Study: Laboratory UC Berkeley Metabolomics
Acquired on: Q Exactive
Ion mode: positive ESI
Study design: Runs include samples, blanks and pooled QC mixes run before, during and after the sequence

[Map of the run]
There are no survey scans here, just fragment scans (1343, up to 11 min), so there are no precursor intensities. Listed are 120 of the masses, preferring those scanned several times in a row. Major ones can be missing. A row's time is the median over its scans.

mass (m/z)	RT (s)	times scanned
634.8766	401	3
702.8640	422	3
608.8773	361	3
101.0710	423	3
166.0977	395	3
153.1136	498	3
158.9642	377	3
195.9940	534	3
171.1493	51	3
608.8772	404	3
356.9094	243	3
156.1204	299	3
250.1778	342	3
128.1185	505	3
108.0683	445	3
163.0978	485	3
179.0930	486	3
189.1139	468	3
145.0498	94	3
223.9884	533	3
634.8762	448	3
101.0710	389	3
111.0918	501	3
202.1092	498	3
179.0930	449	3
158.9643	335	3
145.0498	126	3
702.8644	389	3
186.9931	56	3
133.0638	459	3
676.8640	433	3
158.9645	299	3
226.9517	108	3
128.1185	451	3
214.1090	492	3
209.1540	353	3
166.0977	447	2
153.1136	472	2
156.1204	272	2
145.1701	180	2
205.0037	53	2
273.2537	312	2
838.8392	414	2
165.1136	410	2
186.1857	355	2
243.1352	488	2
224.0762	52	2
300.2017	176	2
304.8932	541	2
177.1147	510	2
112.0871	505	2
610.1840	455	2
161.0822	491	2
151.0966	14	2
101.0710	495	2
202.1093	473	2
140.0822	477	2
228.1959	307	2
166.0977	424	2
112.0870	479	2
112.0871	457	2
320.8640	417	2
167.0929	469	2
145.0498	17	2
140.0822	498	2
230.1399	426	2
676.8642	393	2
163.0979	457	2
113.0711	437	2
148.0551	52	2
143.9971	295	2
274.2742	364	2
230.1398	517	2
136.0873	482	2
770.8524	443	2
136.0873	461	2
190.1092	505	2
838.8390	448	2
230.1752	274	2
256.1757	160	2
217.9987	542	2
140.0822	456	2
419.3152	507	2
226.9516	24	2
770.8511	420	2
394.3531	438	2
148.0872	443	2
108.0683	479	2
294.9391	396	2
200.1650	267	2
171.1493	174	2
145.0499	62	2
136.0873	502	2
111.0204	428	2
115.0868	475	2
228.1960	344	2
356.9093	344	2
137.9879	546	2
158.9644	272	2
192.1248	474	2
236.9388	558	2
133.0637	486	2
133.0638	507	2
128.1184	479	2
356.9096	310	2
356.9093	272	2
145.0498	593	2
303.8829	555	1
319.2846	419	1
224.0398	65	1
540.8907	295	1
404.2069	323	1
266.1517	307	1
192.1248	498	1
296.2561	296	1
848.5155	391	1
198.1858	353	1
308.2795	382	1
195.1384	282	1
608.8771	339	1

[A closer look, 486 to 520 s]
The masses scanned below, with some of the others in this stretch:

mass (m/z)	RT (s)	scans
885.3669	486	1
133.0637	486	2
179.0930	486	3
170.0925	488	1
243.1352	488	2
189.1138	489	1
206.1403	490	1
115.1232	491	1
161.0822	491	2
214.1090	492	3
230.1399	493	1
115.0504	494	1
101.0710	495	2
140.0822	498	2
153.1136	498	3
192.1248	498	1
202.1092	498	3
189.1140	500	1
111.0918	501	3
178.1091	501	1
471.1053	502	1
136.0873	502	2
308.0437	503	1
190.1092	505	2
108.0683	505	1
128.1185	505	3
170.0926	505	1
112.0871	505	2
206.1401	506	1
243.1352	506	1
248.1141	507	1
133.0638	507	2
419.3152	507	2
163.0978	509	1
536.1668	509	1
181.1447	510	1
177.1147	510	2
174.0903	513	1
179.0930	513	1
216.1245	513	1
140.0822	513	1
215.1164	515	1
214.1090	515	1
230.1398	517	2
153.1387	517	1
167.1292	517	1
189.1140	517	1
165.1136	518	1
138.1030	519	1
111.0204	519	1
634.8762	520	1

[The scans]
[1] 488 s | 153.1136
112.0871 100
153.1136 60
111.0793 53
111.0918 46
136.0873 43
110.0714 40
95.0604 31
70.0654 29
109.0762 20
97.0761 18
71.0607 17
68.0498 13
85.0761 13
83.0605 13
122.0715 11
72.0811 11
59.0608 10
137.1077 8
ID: The ion is C7H13N4+.
Peak assignments: 153.1136: C7H13N4+ precursor | 136.0873: C7H10N3+ (NH3 lost) | 122.0715: C6H8N3+ (CH5N lost) | 112.0871: C5H10N3+ (C2H3N lost) | 111.0918: C6H11N2+ (CH2N2 lost) | 110.0714: C5H8N3+ (C2H5N lost) | 109.0762: C6H9N2+ (CH4N2 lost) | 97.0761: C5H9N2+ (C2H4N2 lost) | 95.0604: C5H7N2+ (C2H6N2 lost) | 85.0761: C4H9N2+ (C3H4N2 lost) | 83.0605: C4H7N2+ (C3H6N2 lost) | 72.0811: C4H10N+ (C3H3N3 lost) | 71.0607: C3H7N2+ (C4H6N2 lost) | 70.0654: C4H8N+ (C3H5N3 lost) | 68.0498: C4H6N+ (C3H7N3 lost) | 59.0608: C2H7N2+ (C5H6N2 lost)

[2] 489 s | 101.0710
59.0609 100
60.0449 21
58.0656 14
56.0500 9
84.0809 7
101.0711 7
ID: Likely formula C4H8N2O ([M+H]+, ion C4H9N2O+).
Peak assignments: 101.0711: C4H9N2O+ precursor | 60.0449: C2H6NO+ (C2H3N lost) | 59.0609: C2H7N2+ (C2H2O lost) | 58.0656: C3H8N+ (HNCO lost) | 56.0500: C3H6N+ (CH3NO lost)

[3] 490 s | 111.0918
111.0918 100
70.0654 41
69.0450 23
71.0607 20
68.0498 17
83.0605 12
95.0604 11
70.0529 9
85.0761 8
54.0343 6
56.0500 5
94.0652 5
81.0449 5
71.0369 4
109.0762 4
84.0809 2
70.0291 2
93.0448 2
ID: The ion is C6H11N2+.
Peak assignments: 111.0918: C6H11N2+ precursor | 95.0604: C5H7N2+ (CH4 lost) | 94.0652: C6H8N+ (NH3 lost) | 85.0761: C4H9N2+ (C2H2 lost) | 84.0809: C5H10N+ (HCN lost) | 83.0605: C4H7N2+ (C2H4 lost) | 81.0449: C4H5N2+ (C2H6 lost) | 71.0607: C3H7N2+ (C3H4 lost) | 70.0654: C4H8N+ (C2H3N lost) | 69.0450: C3H5N2+ (C3H6 lost) | 68.0498: C4H6N+ (C2H5N lost) | 56.0500: C3H6N+ (C3H5N lost) | 54.0343: C3H4N+ (C3H7N lost)

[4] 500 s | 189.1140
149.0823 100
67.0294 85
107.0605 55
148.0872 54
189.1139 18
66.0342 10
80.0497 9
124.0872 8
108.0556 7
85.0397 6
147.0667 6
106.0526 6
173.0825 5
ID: Best ion formula, uncertain: C10H13N4+.
Peak assignments: 189.1139: C10H13N4+ precursor | 173.0825: C9H9N4+ (CH4 lost) | 149.0823: C7H9N4+ (C3H4 lost) | 148.0872: C8H10N3+ (C2H3N lost) | 147.0667: C7H7N4+ (C3H6 lost) | 124.0872: C6H10N3+ (C4H3N lost) | 108.0556: C5H6N3+ (C5H7N lost) | 107.0605: C6H7N2+ (C4H6N2 lost) | 80.0497: C5H6N+ | 67.0294: C3H3N2+ | 66.0342: C4H4N+

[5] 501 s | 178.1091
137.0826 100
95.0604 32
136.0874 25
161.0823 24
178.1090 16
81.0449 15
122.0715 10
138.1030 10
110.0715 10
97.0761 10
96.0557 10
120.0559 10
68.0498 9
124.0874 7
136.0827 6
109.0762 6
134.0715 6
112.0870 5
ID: The ion is C8H12N5+.
Peak assignments: 178.1090: C8H12N5+ precursor | 161.0823: C8H9N4+ (NH3 lost) | 138.1030: C7H12N3+ (CN2 lost) | 137.0826: C6H9N4+ (C2H3N lost) | 136.0874: C7H10N3+ (CH2N2 lost) | 134.0715: C7H8N3+ (CH4N2 lost) | 124.0874: C6H10N3+ (C2H2N2 lost) | 122.0715: C6H8N3+ (C2H4N2 lost) | 120.0559: C6H6N3+ (C2H6N2 lost) | 112.0870: C5H10N3+ (C3H2N2 lost) | 110.0715: C5H8N3+ (C3H4N2 lost) | 109.0762: C6H9N2+ (C2H3N3 lost) | 97.0761: C5H9N2+ (C3H3N3 lost) | 96.0557: C4H6N3+ (C4H6N2 lost) | 95.0604: C5H7N2+ (C3H5N3 lost) | 81.0449: C4H5N2+ (C4H7N3 lost) | 68.0498: C4H6N+

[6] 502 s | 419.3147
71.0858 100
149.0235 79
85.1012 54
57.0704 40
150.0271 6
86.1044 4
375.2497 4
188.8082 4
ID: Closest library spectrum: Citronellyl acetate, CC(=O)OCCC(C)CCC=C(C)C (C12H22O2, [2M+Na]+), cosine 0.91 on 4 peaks; too weak to name it. Tentative formulas, best first: C26H43O4+ 0.56. Top candidate: [M+H]+ of C26H42O4. If C26H43O4+: fragment formulas: 149.0235 C8H5O3+, 85.1012 C6H13+, 71.0858 C5H11+, 57.0704 C4H9+.

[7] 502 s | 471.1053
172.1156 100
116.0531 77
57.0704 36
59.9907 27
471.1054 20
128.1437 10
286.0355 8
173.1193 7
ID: Probably not a sample metabolite as such: aluminium adduct ion, AlC17H25O12Na+.

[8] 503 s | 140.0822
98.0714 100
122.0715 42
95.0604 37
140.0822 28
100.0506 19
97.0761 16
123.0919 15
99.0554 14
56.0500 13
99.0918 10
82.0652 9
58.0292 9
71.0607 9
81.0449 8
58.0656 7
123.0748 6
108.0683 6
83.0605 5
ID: Likely formula C6H9N3O ([M+H]+, ion C6H10N3O+).
Peak assignments: 140.0822: C6H10N3O+ precursor | 122.0715: C6H8N3+ (H2O lost) | 100.0506: C3H6N3O+ (C3H4 lost) | 99.0554: C4H7N2O+ (C2H3N lost) | 98.0714: C4H8N3+ (C2H2O lost) | 97.0761: C5H9N2+ (HNCO lost) | 95.0604: C5H7N2+ (CH3NO lost) | 83.0605: C4H7N2+ (C2H3NO lost) | 82.0652: C5H8N+ (CH2N2O lost) | 81.0449: C4H5N2+ (C2H5NO lost) | 71.0607: C3H7N2+ (C3H3NO lost) | 58.0656: C3H8N+ (C3H2N2O lost) | 58.0292: C2H4NO+ (C4H6N2 lost) | 56.0500: C3H6N+ (C3H4N2O lost)

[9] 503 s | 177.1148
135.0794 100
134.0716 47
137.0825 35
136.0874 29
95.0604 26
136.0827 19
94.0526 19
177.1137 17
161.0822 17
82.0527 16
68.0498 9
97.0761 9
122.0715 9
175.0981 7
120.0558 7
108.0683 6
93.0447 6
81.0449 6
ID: Likely formula C9H12N4 ([M+H]+, ion C9H13N4+). A better scan would help confirm this.
Peak assignments: 177.1137: C9H13N4+ precursor | 161.0822: C8H9N4+ (CH4 lost) | 137.0825: C6H9N4+ (C3H4 lost) | 136.0874: C7H10N3+ (C2H3N lost) | 135.0794: C7H9N3+• | 134.0716: C7H8N3+ (C2H5N lost) | 122.0715: C6H8N3+ (C3H5N lost) | 120.0558: C6H6N3+ (C3H7N lost) | 97.0761: C5H9N2+ (C4H4N2 lost) | 95.0604: C5H7N2+ (C4H6N2 lost) | 94.0526: C5H6N2+• | 93.0447: C5H5N2+ (C4H8N2 lost) | 81.0449: C4H5N2+ (C5H8N2 lost) | 68.0498: C4H6N+

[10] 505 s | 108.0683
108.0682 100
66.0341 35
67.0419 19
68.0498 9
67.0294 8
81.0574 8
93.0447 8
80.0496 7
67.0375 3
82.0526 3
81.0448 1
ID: Precursor loses HCN to 81.0574. Small ions: 93.0447 C5H5N2+, 80.0496 C5H6N+, 68.0498 C4H6N+, 67.0294 C3H3N2+, 66.0341 C4H4N+.

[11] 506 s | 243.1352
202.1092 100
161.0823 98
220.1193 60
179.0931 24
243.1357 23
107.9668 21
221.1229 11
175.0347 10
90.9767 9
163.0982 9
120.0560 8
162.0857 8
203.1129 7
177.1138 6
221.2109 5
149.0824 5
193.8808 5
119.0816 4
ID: The ion is C12H15N6+. This ion alone may not settle the call.
Peak assignments: 243.1357: C12H15N6+ precursor | 202.1092: C10H12N5+ (C2H3N lost) | 163.0982: C8H11N4+ (C4H4N2 lost) | 161.0823: C8H9N4+ (C4H6N2 lost) | 149.0824: C7H9N4+ (C5H6N2 lost) | 120.0560: C6H6N3+

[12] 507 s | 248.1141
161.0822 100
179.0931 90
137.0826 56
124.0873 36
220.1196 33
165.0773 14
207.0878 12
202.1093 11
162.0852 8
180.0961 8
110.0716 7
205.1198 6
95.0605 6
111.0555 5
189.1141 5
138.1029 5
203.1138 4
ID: Best ion formula, uncertain: C11H14N5O2+.
Peak assignments: 220.1196: C10H14N5O+ (CO lost) | 207.0878: C9H11N4O2+ (C2H3N lost) | 202.1093: C10H12N5+ (CH2O2 lost) | 189.1141: C10H13N4+ (CHNO2 lost) | 179.0931: C8H11N4O+ (C3H3NO lost) | 165.0773: C7H9N4O+ (C4H5NO lost) | 161.0822: C8H9N4+ (C3H5NO2 lost) | 138.1029: C7H12N3+ | 137.0826: C6H9N4+ | 124.0873: C6H10N3+ | 111.0555: C5H7N2O+ | 110.0716: C5H8N3+ | 95.0605: C5H7N2+

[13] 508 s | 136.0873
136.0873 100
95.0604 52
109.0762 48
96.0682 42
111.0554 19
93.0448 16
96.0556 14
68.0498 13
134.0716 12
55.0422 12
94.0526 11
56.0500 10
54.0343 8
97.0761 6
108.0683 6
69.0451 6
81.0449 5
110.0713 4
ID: The ion is C7H10N3+.
Peak assignments: 136.0873: C7H10N3+ precursor | 110.0713: C5H8N3+ (C2H2 lost) | 109.0762: C6H9N2+ (HCN lost) | 108.0683: C6H8N2+• | 97.0761: C5H9N2+ (C2HN lost) | 96.0556: C4H6N3+ (C3H4 lost) | 95.0604: C5H7N2+ (C2H3N lost) | 94.0526: C5H6N2+• | 93.0448: C5H5N2+ (C2H5N lost) | 81.0449: C4H5N2+ (C3H5N lost) | 69.0451: C3H5N2+ (C4H5N lost) | 68.0498: C4H6N+ (C3H4N2 lost) | 56.0500: C3H6N+ (C4H4N2 lost) | 54.0343: C3H4N+ (C4H6N2 lost)

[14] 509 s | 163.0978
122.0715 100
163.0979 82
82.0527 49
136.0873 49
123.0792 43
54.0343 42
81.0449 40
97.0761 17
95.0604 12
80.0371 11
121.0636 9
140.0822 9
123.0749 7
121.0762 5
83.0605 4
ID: The ion is C8H11N4+.
Peak assignments: 163.0979: C8H11N4+ precursor | 136.0873: C7H10N3+ (HCN lost) | 123.0792: C6H9N3+• | 122.0715: C6H8N3+ (C2H3N lost) | 121.0762: C7H9N2+ (CH2N2 lost) | 97.0761: C5H9N2+ (C3H2N2 lost) | 95.0604: C5H7N2+ (C3H4N2 lost) | 83.0605: C4H7N2+ (C4H4N2 lost) | 81.0449: C4H5N2+ (C4H6N2 lost) | 80.0371: C4H4N2+• | 54.0343: C3H4N+

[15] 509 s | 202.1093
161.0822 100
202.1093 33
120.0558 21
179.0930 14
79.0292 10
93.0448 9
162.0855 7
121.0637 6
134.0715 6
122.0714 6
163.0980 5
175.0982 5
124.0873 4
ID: The ion is C10H12N5+.
Peak assignments: 202.1093: C10H12N5+ precursor | 175.0982: C9H11N4+ (HCN lost) | 163.0980: C8H11N4+ (C2HN lost) | 161.0822: C8H9N4+ (C2H3N lost) | 134.0715: C7H8N3+ (C3H4N2 lost) | 124.0873: C6H10N3+ (C4H2N2 lost) | 122.0714: C6H8N3+ (C4H4N2 lost) | 120.0558: C6H6N3+ (C4H6N2 lost) | 93.0448: C5H5N2+ | 79.0292: C4H3N2+

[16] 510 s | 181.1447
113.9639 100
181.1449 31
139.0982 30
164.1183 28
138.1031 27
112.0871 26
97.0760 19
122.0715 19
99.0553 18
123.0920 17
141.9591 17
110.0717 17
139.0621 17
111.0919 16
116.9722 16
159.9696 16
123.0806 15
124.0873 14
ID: The ion is C9H17N4+. This ion alone may not settle the call.
Peak assignments: 181.1449: C9H17N4+ precursor | 164.1183: C9H14N3+ (NH3 lost) | 139.0982: C6H11N4+ (C3H6 lost) | 138.1031: C7H12N3+ (C2H5N lost) | 124.0873: C6H10N3+ (C3H7N lost) | 123.0920: C7H11N2+ (C2H6N2 lost) | 122.0715: C6H8N3+ (C3H9N lost) | 112.0871: C5H10N3+ (C4H7N lost) | 111.0919: C6H11N2+ (C3H6N2 lost) | 110.0717: C5H8N3+ (C4H9N lost) | 97.0760: C5H9N2+ (C4H8N2 lost)

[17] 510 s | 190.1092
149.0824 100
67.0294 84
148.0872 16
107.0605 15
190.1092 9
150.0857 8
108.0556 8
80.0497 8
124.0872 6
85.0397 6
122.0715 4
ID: The ion is C9H12N5+.
Peak assignments: 190.1092: C9H12N5+ precursor | 149.0824: C7H9N4+ (C2H3N lost) | 148.0872: C8H10N3+ (CH2N2 lost) | 124.0872: C6H10N3+ (C3H2N2 lost) | 122.0715: C6H8N3+ (C3H4N2 lost) | 108.0556: C5H6N3+ (C4H6N2 lost) | 107.0605: C6H7N2+ (C3H5N3 lost) | 80.0497: C5H6N+ | 67.0294: C3H3N2+

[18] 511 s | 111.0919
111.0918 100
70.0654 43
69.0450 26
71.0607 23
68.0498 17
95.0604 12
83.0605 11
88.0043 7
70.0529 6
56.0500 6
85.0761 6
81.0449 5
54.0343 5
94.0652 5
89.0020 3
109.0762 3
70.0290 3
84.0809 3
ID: The ion is C6H11N2+.
Peak assignments: 111.0918: C6H11N2+ precursor | 95.0604: C5H7N2+ (CH4 lost) | 94.0652: C6H8N+ (NH3 lost) | 85.0761: C4H9N2+ (C2H2 lost) | 84.0809: C5H10N+ (HCN lost) | 83.0605: C4H7N2+ (C2H4 lost) | 81.0449: C4H5N2+ (C2H6 lost) | 71.0607: C3H7N2+ (C3H4 lost) | 70.0654: C4H8N+ (C2H3N lost) | 69.0450: C3H5N2+ (C3H6 lost) | 68.0498: C4H6N+ (C2H5N lost) | 56.0500: C3H6N+ (C3H5N lost) | 54.0343: C3H4N+ (C3H7N lost)

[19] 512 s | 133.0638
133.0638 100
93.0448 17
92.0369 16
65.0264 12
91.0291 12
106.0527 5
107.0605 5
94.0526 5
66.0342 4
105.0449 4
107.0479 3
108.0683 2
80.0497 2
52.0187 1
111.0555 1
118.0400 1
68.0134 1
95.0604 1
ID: Precursor loses HCN to 106.0527. Small ions: 118.0400 C6H4N3+, 105.0449 C6H5N2+, 93.0448 C5H5N2+, 91.0291 C5H3N2+, 66.0342 C4H4N+.

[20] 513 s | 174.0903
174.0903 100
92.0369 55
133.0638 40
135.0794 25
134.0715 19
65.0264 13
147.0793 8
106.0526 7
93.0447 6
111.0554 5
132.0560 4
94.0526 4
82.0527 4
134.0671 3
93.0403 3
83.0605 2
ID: Precursor loses HCN to 147.0793.

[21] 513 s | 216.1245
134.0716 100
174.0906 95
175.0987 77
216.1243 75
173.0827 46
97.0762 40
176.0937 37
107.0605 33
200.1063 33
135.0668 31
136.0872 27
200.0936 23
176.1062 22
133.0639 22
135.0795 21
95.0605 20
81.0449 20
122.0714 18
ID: The ion is C11H14N5+. A better scan would help confirm this.
Peak assignments: 216.1243: C11H14N5+ precursor | 200.1063: C11H12N4+• | 200.0936: C10H10N5+ (CH4 lost) | 176.1062: C9H12N4+• | 176.0937: C8H10N5+ (C3H4 lost) | 175.0987: C9H11N4+ (C2H3N lost) | 174.0906: C9H10N4+• | 173.0827: C9H9N4+ (C2H5N lost) | 136.0872: C7H10N3+ (C4H4N2 lost) | 135.0795: C7H9N3+• | 135.0668: C6H7N4+ (C5H7N lost) | 134.0716: C7H8N3+ (C4H6N2 lost) | 133.0639: C7H7N3+• | 122.0714: C6H8N3+ (C5H6N2 lost) | 107.0605: C6H7N2+ | 97.0762: C5H9N2+ | 95.0605: C5H7N2+ | 81.0449: C4H5N2+

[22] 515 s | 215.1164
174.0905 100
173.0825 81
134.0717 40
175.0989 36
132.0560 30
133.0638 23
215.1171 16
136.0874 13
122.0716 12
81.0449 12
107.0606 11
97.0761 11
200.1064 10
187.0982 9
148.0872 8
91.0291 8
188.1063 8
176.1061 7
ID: Small ions: 107.0606 C6H7N2+, 97.0761 C5H9N2+, 91.0291 C5H3N2+, 81.0449 C4H5N2+.

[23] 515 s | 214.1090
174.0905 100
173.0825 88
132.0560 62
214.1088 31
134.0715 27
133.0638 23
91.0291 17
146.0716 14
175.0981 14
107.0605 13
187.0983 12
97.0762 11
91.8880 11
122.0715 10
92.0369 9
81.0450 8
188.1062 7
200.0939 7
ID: The ion is C11H12N5+.
Peak assignments: 214.1088: C11H12N5+ precursor | 200.0939: C10H10N5+ (CH2 lost) | 187.0983: C10H11N4+ (HCN lost) | 175.0981: C9H11N4+ (C2HN lost) | 174.0905: C9H10N4+• | 173.0825: C9H9N4+ (C2H3N lost) | 146.0716: C8H8N3+ (C3H4N2 lost) | 134.0715: C7H8N3+ (C4H4N2 lost) | 133.0638: C7H7N3+• | 132.0560: C7H6N3+ (C4H6N2 lost) | 122.0715: C6H8N3+ (C5H4N2 lost) | 107.0605: C6H7N2+ | 97.0762: C5H9N2+ | 91.0291: C5H3N2+ | 81.0450: C4H5N2+

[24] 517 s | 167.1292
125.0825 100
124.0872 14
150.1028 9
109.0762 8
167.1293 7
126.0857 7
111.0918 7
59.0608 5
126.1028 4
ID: Likely formula C8H14N4 ([M+H]+, ion C8H15N4+).
Peak assignments: 167.1293: C8H15N4+ precursor | 150.1028: C8H12N3+ (NH3 lost) | 126.1028: C6H12N3+ (C2H3N lost) | 125.0825: C5H9N4+ (C3H6 lost) | 124.0872: C6H10N3+ (C2H5N lost) | 111.0918: C6H11N2+ (C2H4N2 lost) | 109.0762: C6H9N2+ (C2H6N2 lost) | 59.0608: C2H7N2+

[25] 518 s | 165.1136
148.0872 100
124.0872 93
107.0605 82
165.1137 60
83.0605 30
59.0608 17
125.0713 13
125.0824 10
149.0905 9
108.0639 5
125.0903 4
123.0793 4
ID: The ion is C8H13N4+.
Peak assignments: 165.1137: C8H13N4+ precursor | 148.0872: C8H10N3+ (NH3 lost) | 125.0824: C5H9N4+ (C3H4 lost) | 124.0872: C6H10N3+ (C2H3N lost) | 107.0605: C6H7N2+ (C2H6N2 lost) | 83.0605: C4H7N2+ (C4H6N2 lost) | 59.0608: C2H7N2+

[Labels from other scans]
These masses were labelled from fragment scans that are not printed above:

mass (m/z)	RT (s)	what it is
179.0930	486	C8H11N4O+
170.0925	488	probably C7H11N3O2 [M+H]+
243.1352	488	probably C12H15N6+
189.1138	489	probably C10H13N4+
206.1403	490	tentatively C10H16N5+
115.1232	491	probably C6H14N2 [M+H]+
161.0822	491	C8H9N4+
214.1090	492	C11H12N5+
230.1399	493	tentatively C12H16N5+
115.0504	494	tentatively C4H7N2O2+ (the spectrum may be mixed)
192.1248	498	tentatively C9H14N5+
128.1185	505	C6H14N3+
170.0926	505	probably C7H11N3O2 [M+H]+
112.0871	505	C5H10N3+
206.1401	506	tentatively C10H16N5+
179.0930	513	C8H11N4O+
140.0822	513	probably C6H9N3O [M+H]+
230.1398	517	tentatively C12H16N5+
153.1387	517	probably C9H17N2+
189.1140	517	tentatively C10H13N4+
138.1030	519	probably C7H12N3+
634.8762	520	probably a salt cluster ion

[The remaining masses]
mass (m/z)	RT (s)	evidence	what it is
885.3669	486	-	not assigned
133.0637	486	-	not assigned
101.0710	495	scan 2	probably C4H8N2O [M+H]+
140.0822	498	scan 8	probably C6H9N3O [M+H]+
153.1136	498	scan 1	C7H13N4+
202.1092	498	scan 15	C10H12N5+
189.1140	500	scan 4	tentatively C10H13N4+
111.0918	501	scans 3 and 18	C6H11N2+
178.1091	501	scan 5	C8H12N5+
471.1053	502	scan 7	probably an aluminium adduct ion
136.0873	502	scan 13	C7H10N3+
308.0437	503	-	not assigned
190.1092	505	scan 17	C9H12N5+
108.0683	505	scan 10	not assigned
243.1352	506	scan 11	probably C12H15N6+
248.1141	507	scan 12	tentatively C11H14N5O2+
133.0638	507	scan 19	not assigned
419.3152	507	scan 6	not assigned
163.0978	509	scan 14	C8H11N4+
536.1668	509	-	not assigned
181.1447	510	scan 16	probably C9H17N4+
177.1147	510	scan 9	probably C9H12N4 [M+H]+
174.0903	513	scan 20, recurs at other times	not assigned (perhaps background, or a peak's tail)
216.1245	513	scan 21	probably C11H14N5+
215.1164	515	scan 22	not assigned
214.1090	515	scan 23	C11H12N5+
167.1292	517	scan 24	probably C8H14N4 [M+H]+
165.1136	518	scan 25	C8H13N4+
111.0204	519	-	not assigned